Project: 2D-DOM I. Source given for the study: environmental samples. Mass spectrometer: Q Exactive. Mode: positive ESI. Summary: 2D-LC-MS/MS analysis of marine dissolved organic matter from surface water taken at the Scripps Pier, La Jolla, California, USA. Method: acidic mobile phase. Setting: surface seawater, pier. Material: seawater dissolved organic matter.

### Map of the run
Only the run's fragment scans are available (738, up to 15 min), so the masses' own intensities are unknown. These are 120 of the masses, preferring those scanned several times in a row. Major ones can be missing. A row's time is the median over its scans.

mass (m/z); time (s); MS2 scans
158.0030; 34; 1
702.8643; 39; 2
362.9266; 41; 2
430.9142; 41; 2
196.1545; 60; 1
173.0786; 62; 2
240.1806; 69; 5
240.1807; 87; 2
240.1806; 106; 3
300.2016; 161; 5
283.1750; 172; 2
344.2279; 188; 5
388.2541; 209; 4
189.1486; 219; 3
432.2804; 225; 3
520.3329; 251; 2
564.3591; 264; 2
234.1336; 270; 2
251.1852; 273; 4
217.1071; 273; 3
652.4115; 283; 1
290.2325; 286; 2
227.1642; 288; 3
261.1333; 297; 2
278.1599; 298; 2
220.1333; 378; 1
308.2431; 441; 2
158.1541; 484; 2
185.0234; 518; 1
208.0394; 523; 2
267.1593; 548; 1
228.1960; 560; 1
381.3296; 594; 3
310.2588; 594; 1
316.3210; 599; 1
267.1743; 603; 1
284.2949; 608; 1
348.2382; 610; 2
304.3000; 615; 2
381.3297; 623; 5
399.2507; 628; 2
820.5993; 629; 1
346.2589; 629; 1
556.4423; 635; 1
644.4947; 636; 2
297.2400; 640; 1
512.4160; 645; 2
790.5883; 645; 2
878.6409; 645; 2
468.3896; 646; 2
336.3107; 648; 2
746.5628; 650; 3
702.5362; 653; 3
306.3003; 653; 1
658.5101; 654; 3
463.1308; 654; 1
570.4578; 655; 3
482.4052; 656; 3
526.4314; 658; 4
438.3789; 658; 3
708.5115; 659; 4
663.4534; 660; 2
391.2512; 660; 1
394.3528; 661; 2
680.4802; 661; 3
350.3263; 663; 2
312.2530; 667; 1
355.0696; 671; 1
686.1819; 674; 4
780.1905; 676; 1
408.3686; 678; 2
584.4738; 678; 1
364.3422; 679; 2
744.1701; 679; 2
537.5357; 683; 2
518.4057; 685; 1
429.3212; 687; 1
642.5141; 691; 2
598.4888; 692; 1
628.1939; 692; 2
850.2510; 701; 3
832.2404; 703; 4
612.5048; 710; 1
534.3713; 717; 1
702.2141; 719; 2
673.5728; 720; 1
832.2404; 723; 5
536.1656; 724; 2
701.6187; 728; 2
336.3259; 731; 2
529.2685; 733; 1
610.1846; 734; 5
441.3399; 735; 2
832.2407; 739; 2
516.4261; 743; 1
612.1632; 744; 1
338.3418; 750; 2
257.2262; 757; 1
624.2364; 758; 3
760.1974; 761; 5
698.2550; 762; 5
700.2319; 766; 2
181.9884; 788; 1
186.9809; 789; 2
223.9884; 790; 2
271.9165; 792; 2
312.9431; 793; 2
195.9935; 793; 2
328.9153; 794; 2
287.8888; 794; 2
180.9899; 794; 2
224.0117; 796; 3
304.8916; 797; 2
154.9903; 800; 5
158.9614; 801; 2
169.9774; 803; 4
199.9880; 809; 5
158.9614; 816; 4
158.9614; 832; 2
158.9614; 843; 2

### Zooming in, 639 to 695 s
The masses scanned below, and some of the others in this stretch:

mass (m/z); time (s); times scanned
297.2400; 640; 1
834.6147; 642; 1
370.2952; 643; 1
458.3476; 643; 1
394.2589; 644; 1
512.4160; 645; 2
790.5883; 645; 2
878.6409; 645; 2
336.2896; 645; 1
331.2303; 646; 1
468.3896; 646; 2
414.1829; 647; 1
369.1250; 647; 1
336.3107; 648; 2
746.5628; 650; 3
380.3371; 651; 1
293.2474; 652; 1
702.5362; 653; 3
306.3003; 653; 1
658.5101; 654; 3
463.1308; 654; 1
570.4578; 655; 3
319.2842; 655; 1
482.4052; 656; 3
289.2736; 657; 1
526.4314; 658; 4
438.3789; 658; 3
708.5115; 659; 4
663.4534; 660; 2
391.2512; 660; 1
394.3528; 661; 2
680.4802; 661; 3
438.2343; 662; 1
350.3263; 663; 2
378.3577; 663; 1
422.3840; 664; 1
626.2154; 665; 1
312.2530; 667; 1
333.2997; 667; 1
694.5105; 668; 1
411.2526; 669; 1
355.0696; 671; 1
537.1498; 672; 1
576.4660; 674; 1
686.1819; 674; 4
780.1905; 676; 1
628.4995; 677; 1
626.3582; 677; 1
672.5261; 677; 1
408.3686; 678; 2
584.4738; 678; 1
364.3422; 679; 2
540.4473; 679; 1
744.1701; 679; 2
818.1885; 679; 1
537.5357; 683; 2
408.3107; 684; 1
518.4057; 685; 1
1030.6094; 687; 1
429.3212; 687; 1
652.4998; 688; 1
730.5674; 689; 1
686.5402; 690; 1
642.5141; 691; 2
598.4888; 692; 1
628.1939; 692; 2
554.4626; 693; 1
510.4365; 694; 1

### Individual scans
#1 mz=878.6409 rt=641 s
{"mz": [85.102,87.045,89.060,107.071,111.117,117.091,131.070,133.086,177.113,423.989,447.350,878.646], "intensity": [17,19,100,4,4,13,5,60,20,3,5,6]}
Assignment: Tentatively CCCCCCCCCCCCCOCCOCCOCCOCCOCCOCCOCCOCCOCCOCCOCCOCCOCCOCCOCCO or a related isomer (C43H88O16, [M+NH4]+). (p = 0.52). Class: Organooxygen compounds.
Structure candidates for C43H88O16 [M+NH4]+, most likely first:
  CCCCCCCCCCCCCOCCOCCOCCOCCOCCOCCOCCOCCOCCOCCOCCOCCOCCOCCOCCO, p=14%
  not listed, p=86%
Peak assignments:
  878.646 precursor
  447.350 C28H47O4+
  177.113 C8H17O4+
  133.086 C6H13O3+
  131.070 C6H11O3+
  117.091 C6H13O2+
  111.117 C8H15+
  89.060 C4H9O2+
  87.045 C4H7O2+
  85.102 C6H13+

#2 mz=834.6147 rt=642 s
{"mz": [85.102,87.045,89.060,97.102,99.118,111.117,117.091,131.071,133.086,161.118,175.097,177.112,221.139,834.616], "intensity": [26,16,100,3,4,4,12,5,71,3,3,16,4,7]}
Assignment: Tentatively CCCCCCCCCCCCCOCCOCCOCCOCCOCCOCCOCCOCCOCCOCCOCCOCCOCCOCCO or a related isomer (C41H84O15, [M+NH4]+). (p = 0.51). Class: Organooxygen compounds.
Structure candidates for C41H84O15 [M+NH4]+, most likely first:
  CCCCCCCCCCCCCOCCOCCOCCOCCOCCOCCOCCOCCOCCOCCOCCOCCOCCOCCO, p=37%
  CC(C)CCCCCCCCCCOCCOCCOCCOCCOCCOCCOCCOCCOCCOCCOCCOCCOCCOCCO, p=5%
  not listed, p=58%
Peak assignments:
  834.616 precursor
  221.139 C10H21O5+
  177.112 C8H17O4+
  133.086 C6H13O3+
  131.071 C6H11O3+
  117.091 C6H13O2+
  111.117 C8H15+
  89.060 C4H9O2+
  87.045 C4H7O2+
  85.102 C6H13+

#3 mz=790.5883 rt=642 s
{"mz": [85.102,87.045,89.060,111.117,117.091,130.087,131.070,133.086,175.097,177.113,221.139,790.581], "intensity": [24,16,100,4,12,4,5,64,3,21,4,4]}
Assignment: C39H84NO14+; most likely C39H80O14 as [M+NH4]+. No structure assigned. (p = 0.84).
Structure candidates for C39H80O14 [M+NH4]+, most likely first:
  CCCCCCCCCCCCCOCCOCCOCCOCCOCCOCCOCCOCCOCCOCCOCCOCCOCCO, p=45%
  CC(C)CCCCCCCCCCOCCOCCOCCOCCOCCOCCOCCOCCOCCOCCOCCOCCOCCO, p=5%
  not listed, p=50%
Peak assignments:
  177.113 C8H17O4+
  133.086 C6H13O3+
  131.070 C6H11O3+
  117.091 C6H13O2+
  111.117 C8H15+
  89.060 C4H9O2+
  87.045 C4H7O2+
  85.102 C6H13+

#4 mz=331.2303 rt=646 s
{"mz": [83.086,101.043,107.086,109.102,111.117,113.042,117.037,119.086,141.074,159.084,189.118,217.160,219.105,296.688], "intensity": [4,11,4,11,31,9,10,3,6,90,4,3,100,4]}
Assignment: Formula candidates: C18H35O3S+ 0.87. Under C18H35O3S+: assigned product ions: 219.105 C10H19O3S+, 159.084 C8H15OS+, 141.074 C8H13S+, 117.037 C5H9OS+, 113.042 C6H9S+, 111.117 C8H15+, 109.102 C8H13+, 107.086 C8H11+, 101.043 C5H9S+.

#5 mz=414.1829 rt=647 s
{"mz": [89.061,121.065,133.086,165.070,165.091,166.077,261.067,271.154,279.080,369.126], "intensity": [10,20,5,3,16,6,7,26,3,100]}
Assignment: Precursor loses C2H7N to 369.126. By mass alone: 121.065 C8H9O+.

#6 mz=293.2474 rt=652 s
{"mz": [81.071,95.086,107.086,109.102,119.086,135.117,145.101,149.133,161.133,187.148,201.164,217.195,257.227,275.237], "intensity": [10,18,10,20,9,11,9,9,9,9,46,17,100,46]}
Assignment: C19H33O2+; most likely C19H32O2 as [M+H]+. No structure assigned. (p = 0.86).
Peak assignments:
  275.237 C19H31O+ (loss of H2O)
  257.227 C19H29+ (loss of 2 H2O)
  217.195 C16H25+ (loss of C3H8O2)
  161.133 C12H17+
  149.133 C11H17+
  145.101 C11H13+
  135.117 C10H15+
  119.086 C9H11+
  109.102 C8H13+
  107.086 C8H11+
  95.086 C7H11+
  81.071 C6H9+

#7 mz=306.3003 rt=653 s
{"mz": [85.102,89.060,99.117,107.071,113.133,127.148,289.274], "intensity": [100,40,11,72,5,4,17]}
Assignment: C17H40NO3+; most likely C17H36O3 as [M+NH4]+. No structure assigned. (p = 0.94). Class: Organooxygen compounds.
Structure candidates for C17H36O3 [M+NH4]+, most likely first:
  2-(2-tridecoxyethoxy)ethanol, CCCCCCCCCCCCCOCCOCCO, p=16%
  2-[2-(11-methyldodecoxy)ethoxy]ethanol, CC(C)CCCCCCCCCCOCCOCCO, p=8%
  CCC(C)CCCCCCCCCOCCOCCO (in silico), p=3%
  not listed, p=73%
Peak assignments:
  289.274 C17H37O3+ (loss of NH3)
  113.133 C8H17+
  107.071 C4H11O3+
  99.117 C7H15+
  85.102 C6H13+

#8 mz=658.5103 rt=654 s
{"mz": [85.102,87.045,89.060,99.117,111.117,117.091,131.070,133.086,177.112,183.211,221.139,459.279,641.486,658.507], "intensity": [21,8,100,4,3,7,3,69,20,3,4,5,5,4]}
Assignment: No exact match. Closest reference: Polidocanol, CCCCCCCCCCCCOCCOCCOCCOCCOCCOCCOCCOCCOCCO ([M+NH4]+ 600.4681), shifted by +58.0419 (+C3H6O). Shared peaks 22, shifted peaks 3. That gives C33H68O11 ([M+NH4]+). The link is tentative.
Peak assignments:
  658.507 precursor
  641.486 C33H69O11+ (loss of NH3)
  221.139 C10H21O5+
  177.112 C8H17O4+
  133.086 C6H13O3+
  131.070 C6H11O3+
  117.091 C6H13O2+
  111.117 C8H15+
  99.117 C7H15+
  89.060 C4H9O2+
  87.045 C4H7O2+
  85.102 C6H13+

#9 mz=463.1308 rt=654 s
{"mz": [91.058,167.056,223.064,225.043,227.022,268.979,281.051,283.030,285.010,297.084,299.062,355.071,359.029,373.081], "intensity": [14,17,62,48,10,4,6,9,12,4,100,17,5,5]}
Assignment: Reads as siloxane background ion. (p = 0.92)

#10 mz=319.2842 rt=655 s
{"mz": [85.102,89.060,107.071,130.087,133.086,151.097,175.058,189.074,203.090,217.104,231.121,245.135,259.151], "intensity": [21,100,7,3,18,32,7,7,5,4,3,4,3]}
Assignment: [M+H]+ of C18H38O4. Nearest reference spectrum Triethylene Glycol Monododecyl Ether, CCCCCCCCCCCCOCCOCCOCCO; the fit is partial, so an isomer is as likely. Chain isomers are possible.
Peak assignments:
  151.097 C6H15O4+
  107.071 C4H11O3+
  85.102 C6H13+

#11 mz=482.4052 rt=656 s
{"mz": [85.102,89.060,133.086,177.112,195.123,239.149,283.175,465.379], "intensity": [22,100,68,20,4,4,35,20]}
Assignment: C25H56NO7+; most likely C25H52O7 as [M+NH4]+. No structure assigned. (p = 0.99). Class: Organooxygen compounds.
Peak assignments:
  283.175 C12H27O7+
  195.123 C8H19O5+
  85.102 C6H13+

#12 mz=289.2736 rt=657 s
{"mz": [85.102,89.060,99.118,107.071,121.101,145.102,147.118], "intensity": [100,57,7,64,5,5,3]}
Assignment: Comes out with scan 7, and together they fit one molecule, C17H36O3, as [M+NH4]+ there and [M+H]+ here. That would make the ion C17H37O3+.
Peak assignments:
  121.101 C9H13+
  107.071 C4H11O3+
  99.118 C7H15+
  85.102 C6H13+

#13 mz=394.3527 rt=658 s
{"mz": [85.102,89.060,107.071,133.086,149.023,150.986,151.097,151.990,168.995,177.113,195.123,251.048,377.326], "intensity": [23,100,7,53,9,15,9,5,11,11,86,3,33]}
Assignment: C21H48NO5+; most likely C21H44O5 as [M+NH4]+. No structure assigned. (p = 0.94). Class: Organooxygen compounds.
Structure candidates for C21H44O5 [M+NH4]+, most likely first:
  2-[2-[2-(2-tridecoxyethoxy)ethoxy]ethoxy]ethanol, CCCCCCCCCCCCCOCCOCCOCCOCCO, p=13%
  2-[2-[2-(2-tridecan-7-yloxyethoxy)ethoxy]ethoxy]ethanol, CCCCCCC(CCCCCC)OCCOCCOCCOCCO, p=6%
  CCCCCCCCCCCC(C)OCCOCCOCCOCCO (in silico), p=4%
  not listed, p=77%
Peak assignments:
  377.326 C21H45O5+ (loss of NH3)
  195.123 C8H19O5+
  151.097 C6H15O4+
  107.071 C4H11O3+
  85.102 C6H13+

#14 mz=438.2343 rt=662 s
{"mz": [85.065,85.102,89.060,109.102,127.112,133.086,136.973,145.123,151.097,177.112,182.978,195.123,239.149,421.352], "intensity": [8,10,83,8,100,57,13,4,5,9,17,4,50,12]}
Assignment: By mass alone: 133.086 C6H13O3+, 127.112 C8H15O+, 109.102 C8H13+, 89.060 C4H9O2+, 85.102 C6H13+, 85.065 C5H9O+. Formula candidates: C19H36NO10+ 0.16.

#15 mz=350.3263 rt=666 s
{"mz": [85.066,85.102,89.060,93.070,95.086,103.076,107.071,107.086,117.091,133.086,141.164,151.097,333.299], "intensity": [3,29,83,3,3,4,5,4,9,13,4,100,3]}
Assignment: Tentatively 2-[2-(2-tridecoxyethoxy)ethoxy]ethanol, CCCCCCCCCCCCCOCCOCCOCCO or a related isomer (C19H40O4, [M+NH4]+). (p = 0.57). Class: Organooxygen compounds.
Peak assignments:
  151.097 C6H15O4+
  117.091 C6H13O2+
  107.071 C4H11O3+
  103.076 C5H11O2+
  85.102 C6H13+

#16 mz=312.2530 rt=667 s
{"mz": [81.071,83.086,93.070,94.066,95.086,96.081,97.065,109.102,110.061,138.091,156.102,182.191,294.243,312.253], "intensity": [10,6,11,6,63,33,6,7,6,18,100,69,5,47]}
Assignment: Best ion formula, uncertain: C18H34NO3+. (p = 0.81).
Peak assignments:
  312.253 precursor
  182.191 C12H24N+
  156.102 C8H14NO2+
  138.091 C8H12NO+
  110.061 C6H8NO+
  109.102 C8H13+
  97.065 C6H9O+
  96.081 C6H10N+
  95.086 C7H11+
  94.066 C6H8N+
  93.070 C7H9+
  83.086 C6H11+
  81.071 C6H9+

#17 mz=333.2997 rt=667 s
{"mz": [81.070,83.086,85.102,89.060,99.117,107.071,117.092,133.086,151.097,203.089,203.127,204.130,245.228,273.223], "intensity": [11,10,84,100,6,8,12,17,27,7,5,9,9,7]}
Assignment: Comes out with scan 15, and together they fit one molecule, C19H40O4, as [M+NH4]+ there and [M+H]+ here. That would make the ion C19H41O4+.
Structure candidates for C19H40O4 [M+H]+, most likely first:
  1-[1-(1-decoxypropan-2-yloxy)propan-2-yloxy]propan-2-ol, CCCCCCCCCCOCC(C)OCC(C)OCC(C)O, p=26%
  2-[2-(2-tridecoxyethoxy)ethoxy]ethanol, CCCCCCCCCCCCCOCCOCCOCCO, p=11%
  CC(CO)OCC(C)OCC(C)OC(C)(C)C(C)CC(C)(C)C, p=3%
  not listed, p=60%
Peak assignments:
  245.228 C18H29+
  151.097 C6H15O4+
  117.092 C6H13O2+
  107.071 C4H11O3+
  99.117 C7H15+
  85.102 C6H13+
  83.086 C6H11+
  81.070 C6H9+

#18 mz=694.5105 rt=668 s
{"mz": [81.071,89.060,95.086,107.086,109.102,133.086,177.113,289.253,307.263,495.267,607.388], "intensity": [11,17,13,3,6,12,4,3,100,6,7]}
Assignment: C36H72NO11+; most likely C36H68O11 as [M+NH4]+. No structure assigned.

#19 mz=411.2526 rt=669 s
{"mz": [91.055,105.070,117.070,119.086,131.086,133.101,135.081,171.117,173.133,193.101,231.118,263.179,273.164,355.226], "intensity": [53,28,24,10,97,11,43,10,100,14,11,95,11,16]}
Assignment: C26H35O4+; most likely C26H34O4 as [M+H]+. No structure assigned. (p = 0.99).
Peak assignments:
  263.179 C20H23+
  193.101 C15H13+
  173.133 C13H17+
  171.117 C13H15+
  135.081 C9H11O+
  133.101 C10H13+
  131.086 C10H11+
  119.086 C9H11+
  117.070 C9H9+
  105.070 C8H9+
  91.055 C7H7+

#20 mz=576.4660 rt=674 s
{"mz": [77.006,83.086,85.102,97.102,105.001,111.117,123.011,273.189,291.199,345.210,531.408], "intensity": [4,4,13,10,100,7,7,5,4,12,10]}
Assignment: C32H66NO5S+; most likely C32H62O5S as [M+NH4]+. No structure assigned. (p = 0.95). Class: Carboxylic acids and derivatives.
Peak assignments:
  273.189 C15H29O2S+
  123.011 C3H7O3S+
  111.117 C8H15+
  105.001 C3H5O2S+
  97.102 C7H13+
  85.102 C6H13+
  77.006 C2H5OS+

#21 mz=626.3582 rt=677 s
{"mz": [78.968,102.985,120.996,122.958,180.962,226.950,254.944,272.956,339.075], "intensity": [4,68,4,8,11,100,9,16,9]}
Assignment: Best ion formula, uncertain: C30H60NO6S3+. Some main peaks are unassigned, so the spectrum may be mixed.

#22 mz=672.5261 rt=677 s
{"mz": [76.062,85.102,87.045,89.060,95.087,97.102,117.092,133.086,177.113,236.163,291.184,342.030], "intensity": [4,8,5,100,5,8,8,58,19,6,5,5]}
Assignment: C34H74NO11+; most likely C34H70O11 as [M+NH4]+. No structure assigned. (p = 0.88). Class: Organooxygen compounds.
Structure candidates for C34H70O11 [M+NH4]+, most likely first:
  CCCCCCCCCCCCCCOCCOCCOCCOCCOCCOCCOCCOCCOCCOCCO, p=28%
  CCCCCCCCCCCCC(C)OCCOCCOCCOCCOCCOCCOCCOCCOCCOCCO (in silico), p=5%
  not listed, p=67%
Peak assignments:
  177.113 C8H17O4+
  133.086 C6H13O3+
  117.092 C6H13O2+
  97.102 C7H13+
  95.087 C7H11+
  89.060 C4H9O2+
  87.045 C4H7O2+
  85.102 C6H13+

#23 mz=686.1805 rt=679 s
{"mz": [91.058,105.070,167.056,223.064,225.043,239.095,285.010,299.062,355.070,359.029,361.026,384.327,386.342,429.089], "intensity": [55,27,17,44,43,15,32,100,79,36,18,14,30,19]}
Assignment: Reads as siloxane background ion. (p = 0.95)

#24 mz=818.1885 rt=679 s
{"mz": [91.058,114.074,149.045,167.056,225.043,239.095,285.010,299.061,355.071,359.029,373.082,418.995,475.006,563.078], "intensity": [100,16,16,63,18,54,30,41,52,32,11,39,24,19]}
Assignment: Reads as siloxane background ion. (p = 0.95)

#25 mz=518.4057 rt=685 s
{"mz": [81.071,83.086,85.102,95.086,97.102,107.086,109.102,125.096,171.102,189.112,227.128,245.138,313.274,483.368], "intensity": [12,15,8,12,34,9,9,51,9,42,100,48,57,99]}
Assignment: Best ion formula, uncertain: C28H56NO7+.
Peak assignments:
  483.368 C28H51O6+ (loss of H2O + NH3)
  245.138 C12H21O5+
  227.128 C12H19O4+
  189.112 C9H17O4+
  171.102 C9H15O3+
  125.096 C8H13O+
  109.102 C8H13+
  107.086 C8H11+
  97.102 C7H13+
  95.086 C7H11+
  85.102 C6H13+
  83.086 C6H11+
  81.071 C6H9+

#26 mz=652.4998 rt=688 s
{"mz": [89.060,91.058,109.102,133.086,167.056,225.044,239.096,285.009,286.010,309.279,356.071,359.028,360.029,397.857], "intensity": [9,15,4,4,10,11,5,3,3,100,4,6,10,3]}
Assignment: Best ion formula, uncertain: C34H70NO10+. (p = 0.51).
Peak assignments:
  309.279 C20H37O2+
  167.056 C5H11O6+

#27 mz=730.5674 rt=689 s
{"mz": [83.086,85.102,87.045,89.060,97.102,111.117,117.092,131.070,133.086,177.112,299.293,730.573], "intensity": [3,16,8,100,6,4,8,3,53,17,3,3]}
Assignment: Tentatively CCCCCCCCCCCCCCCOCCOCCOCCOCCOCCOCCOCCOCCOCCOCCOCCO or a related isomer (C37H76O12, [M+NH4]+). (p = 0.52). Class: Organooxygen compounds.
Structure candidates for C37H76O12 [M+NH4]+, most likely first:
  CCCCCCCCCCCCCCCOCCOCCOCCOCCOCCOCCOCCOCCOCCOCCOCCO, p=41%
  not listed, p=59%
Peak assignments:
  730.573 precursor
  177.112 C8H17O4+
  133.086 C6H13O3+
  117.092 C6H13O2+
  97.102 C7H13+
  89.060 C4H9O2+
  87.045 C4H7O2+
  85.102 C6H13+

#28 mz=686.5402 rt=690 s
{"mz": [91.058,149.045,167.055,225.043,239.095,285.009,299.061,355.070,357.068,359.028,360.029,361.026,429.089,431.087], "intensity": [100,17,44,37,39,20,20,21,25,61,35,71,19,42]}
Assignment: By mass alone: 149.045 C5H9O5+.

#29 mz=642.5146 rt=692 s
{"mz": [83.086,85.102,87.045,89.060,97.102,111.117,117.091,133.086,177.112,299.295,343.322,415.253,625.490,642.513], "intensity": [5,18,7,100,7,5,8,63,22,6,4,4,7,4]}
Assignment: Tentatively CCCCCCCCCCCCCCCOCCOCCOCCOCCOCCOCCOCCOCCOCCO or a related isomer (C33H68O10, [M+NH4]+). (p = 0.52). Class: Organooxygen compounds.
Peak assignments:
  642.513 precursor
  625.490 C33H69O10+ (loss of NH3)
  299.295 C19H39O2+
  177.112 C8H17O4+
  133.086 C6H13O3+
  117.091 C6H13O2+
  111.117 C8H15+
  97.102 C7H13+
  89.060 C4H9O2+
  87.045 C4H7O2+
  85.102 C6H13+
  83.086 C6H11+

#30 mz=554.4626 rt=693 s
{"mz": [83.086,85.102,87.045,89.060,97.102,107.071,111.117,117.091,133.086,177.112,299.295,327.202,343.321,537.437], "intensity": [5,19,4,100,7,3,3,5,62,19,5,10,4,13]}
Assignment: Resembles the [M+NH4]+ spectrum of Polidocanol (CCCCCCCCCCCCOCCOCCOCCOCCOCCOCCOCCOCCOCCO, m/z 600.4681); the precursor differs by -CH2O2. (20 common, 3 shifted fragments) So [M+NH4]+ of C29H60O8. The formula is firmer than the structure.
Peak assignments:
  537.437 C29H61O8+ (loss of NH3)
  327.202 C14H31O8+
  117.091 C6H13O2+
  111.117 C8H15+
  107.071 C4H11O3+
  97.102 C7H13+
  87.045 C4H7O2+
  85.102 C6H13+
  83.086 C6H11+

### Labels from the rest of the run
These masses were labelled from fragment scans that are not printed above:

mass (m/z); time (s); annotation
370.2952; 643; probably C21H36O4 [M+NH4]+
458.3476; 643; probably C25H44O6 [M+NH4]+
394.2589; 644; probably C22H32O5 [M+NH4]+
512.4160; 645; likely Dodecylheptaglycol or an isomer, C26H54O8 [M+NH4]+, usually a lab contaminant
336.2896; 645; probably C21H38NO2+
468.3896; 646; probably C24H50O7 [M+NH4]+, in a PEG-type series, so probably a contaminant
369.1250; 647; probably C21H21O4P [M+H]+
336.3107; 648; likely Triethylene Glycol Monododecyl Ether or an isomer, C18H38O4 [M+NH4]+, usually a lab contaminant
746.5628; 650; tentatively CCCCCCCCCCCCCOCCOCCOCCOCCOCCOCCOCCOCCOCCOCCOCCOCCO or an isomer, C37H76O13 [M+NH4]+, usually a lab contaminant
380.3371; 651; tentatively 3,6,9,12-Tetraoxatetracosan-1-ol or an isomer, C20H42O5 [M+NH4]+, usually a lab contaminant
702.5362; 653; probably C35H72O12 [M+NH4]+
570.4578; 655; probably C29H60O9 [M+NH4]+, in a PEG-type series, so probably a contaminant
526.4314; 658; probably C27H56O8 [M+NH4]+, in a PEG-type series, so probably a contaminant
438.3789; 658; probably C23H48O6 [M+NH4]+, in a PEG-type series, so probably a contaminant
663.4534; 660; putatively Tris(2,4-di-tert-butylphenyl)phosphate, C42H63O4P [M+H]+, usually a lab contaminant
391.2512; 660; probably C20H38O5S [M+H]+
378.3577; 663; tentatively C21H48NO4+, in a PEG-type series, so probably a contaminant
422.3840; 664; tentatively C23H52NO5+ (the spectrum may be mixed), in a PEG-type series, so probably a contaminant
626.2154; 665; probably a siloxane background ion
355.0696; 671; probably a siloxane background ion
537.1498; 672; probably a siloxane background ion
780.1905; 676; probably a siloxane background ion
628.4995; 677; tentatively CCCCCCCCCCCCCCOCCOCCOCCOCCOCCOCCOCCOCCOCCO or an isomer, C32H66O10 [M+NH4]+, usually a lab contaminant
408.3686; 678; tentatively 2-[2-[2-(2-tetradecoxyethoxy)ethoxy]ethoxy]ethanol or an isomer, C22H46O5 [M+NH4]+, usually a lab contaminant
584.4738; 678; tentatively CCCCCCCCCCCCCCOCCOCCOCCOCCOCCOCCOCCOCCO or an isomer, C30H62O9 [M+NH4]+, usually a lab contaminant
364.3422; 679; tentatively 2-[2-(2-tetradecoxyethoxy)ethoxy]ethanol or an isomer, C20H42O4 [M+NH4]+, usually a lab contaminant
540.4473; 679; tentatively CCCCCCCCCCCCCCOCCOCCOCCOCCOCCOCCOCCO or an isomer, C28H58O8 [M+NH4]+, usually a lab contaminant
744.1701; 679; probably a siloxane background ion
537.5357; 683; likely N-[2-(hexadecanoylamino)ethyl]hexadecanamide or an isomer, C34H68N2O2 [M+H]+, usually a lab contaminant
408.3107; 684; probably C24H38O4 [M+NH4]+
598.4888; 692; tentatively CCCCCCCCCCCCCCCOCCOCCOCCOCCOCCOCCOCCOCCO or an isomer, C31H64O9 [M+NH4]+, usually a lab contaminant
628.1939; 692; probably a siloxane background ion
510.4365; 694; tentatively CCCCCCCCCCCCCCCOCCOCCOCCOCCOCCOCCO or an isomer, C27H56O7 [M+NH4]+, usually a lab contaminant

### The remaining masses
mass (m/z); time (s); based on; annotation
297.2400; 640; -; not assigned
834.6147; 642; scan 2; tentatively CCCCCCCCCCCCCOCCOCCOCCOCCOCCOCCOCCOCCOCCOCCOCCOCCOCCOCCO or an isomer, C41H84O15 [M+NH4]+, usually a lab contaminant
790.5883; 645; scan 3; probably C39H80O14 [M+NH4]+
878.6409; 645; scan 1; tentatively CCCCCCCCCCCCCOCCOCCOCCOCCOCCOCCOCCOCCOCCOCCOCCOCCOCCOCCOCCO or an isomer, C43H88O16 [M+NH4]+, usually a lab contaminant
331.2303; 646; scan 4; not assigned
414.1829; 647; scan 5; not assigned
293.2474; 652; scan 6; probably C19H32O2 [M+H]+
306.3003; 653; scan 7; probably C17H36O3 [M+NH4]+, in a PEG-type series, so probably a contaminant
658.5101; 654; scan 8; probably C33H68O11 [M+NH4]+
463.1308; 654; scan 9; probably a siloxane background ion
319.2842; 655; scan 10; tentatively Triethylene Glycol Monododecyl Ether or an isomer, C18H38O4 [M+H]+, usually a lab contaminant
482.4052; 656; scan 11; probably C25H52O7 [M+NH4]+, in a PEG-type series, so probably a contaminant
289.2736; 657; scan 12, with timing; probably [M+H]+ of the molecule that gives 306.3003 (C17H36O3), in a PEG-type series, so probably a contaminant
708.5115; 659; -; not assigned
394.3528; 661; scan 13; probably C21H44O5 [M+NH4]+, in a PEG-type series, so probably a contaminant
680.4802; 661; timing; probably [M+NH4]+ of the molecule that gives 663.4534 (putatively Tris(2,4-di-tert-butylphenyl)phosphate), usually a lab contaminant
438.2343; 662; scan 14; not assigned
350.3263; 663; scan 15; tentatively 2-[2-(2-tridecoxyethoxy)ethoxy]ethanol or an isomer, C19H40O4 [M+NH4]+, usually a lab contaminant
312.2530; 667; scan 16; tentatively C18H34NO3+
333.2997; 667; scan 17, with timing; probably [M+H]+ of the molecule that gives 350.3263 (tentatively 2-[2-(2-tridecoxyethoxy)ethoxy]ethanol or an isomer), usually a lab contaminant
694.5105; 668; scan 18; probably C36H68O11 [M+NH4]+
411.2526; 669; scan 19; probably C26H34O4 [M+H]+
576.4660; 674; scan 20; probably C32H62O5S [M+NH4]+
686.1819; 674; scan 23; probably a siloxane background ion
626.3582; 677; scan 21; tentatively C30H60NO6S3+ (the spectrum may be mixed)
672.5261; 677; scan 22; probably C34H70O11 [M+NH4]+, in a PEG-type series, so probably a contaminant
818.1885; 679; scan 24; probably a siloxane background ion
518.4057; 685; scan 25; tentatively C28H56NO7+
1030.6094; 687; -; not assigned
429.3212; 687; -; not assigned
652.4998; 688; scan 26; tentatively C34H70NO10+
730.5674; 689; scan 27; tentatively CCCCCCCCCCCCCCCOCCOCCOCCOCCOCCOCCOCCOCCOCCOCCOCCO or an isomer, C37H76O12 [M+NH4]+, usually a lab contaminant
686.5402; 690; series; likely a PEG-type polymer or detergent, one of a series 44.026 Da apart in neutral mass
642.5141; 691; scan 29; tentatively CCCCCCCCCCCCCCCOCCOCCOCCOCCOCCOCCOCCOCCOCCO or an isomer, C33H68O10 [M+NH4]+, usually a lab contaminant
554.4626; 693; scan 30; probably C29H60O8 [M+NH4]+, in a PEG-type series, so probably a contaminant

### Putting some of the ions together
- At 653 s, 2 masses probably come from one molecule, C17H36O3, in a PEG-type series, so probably a contaminant: 306.3003 [M+NH4]+ and 289.2736 [M+H]+.
- At 660 s, 2 masses probably come from one molecule, putatively Tris(2,4-di-tert-butylphenyl)phosphate (C42H63O4P), usually a lab contaminant: 663.4534 [M+H]+ and 680.4802 [M+NH4]+.
- At 663 s, 2 masses probably come from one molecule, tentatively 2-[2-(2-tridecoxyethoxy)ethoxy]ethanol or an isomer (C19H40O4), usually a lab contaminant: 350.3263 [M+NH4]+ and 333.2997 [M+H]+.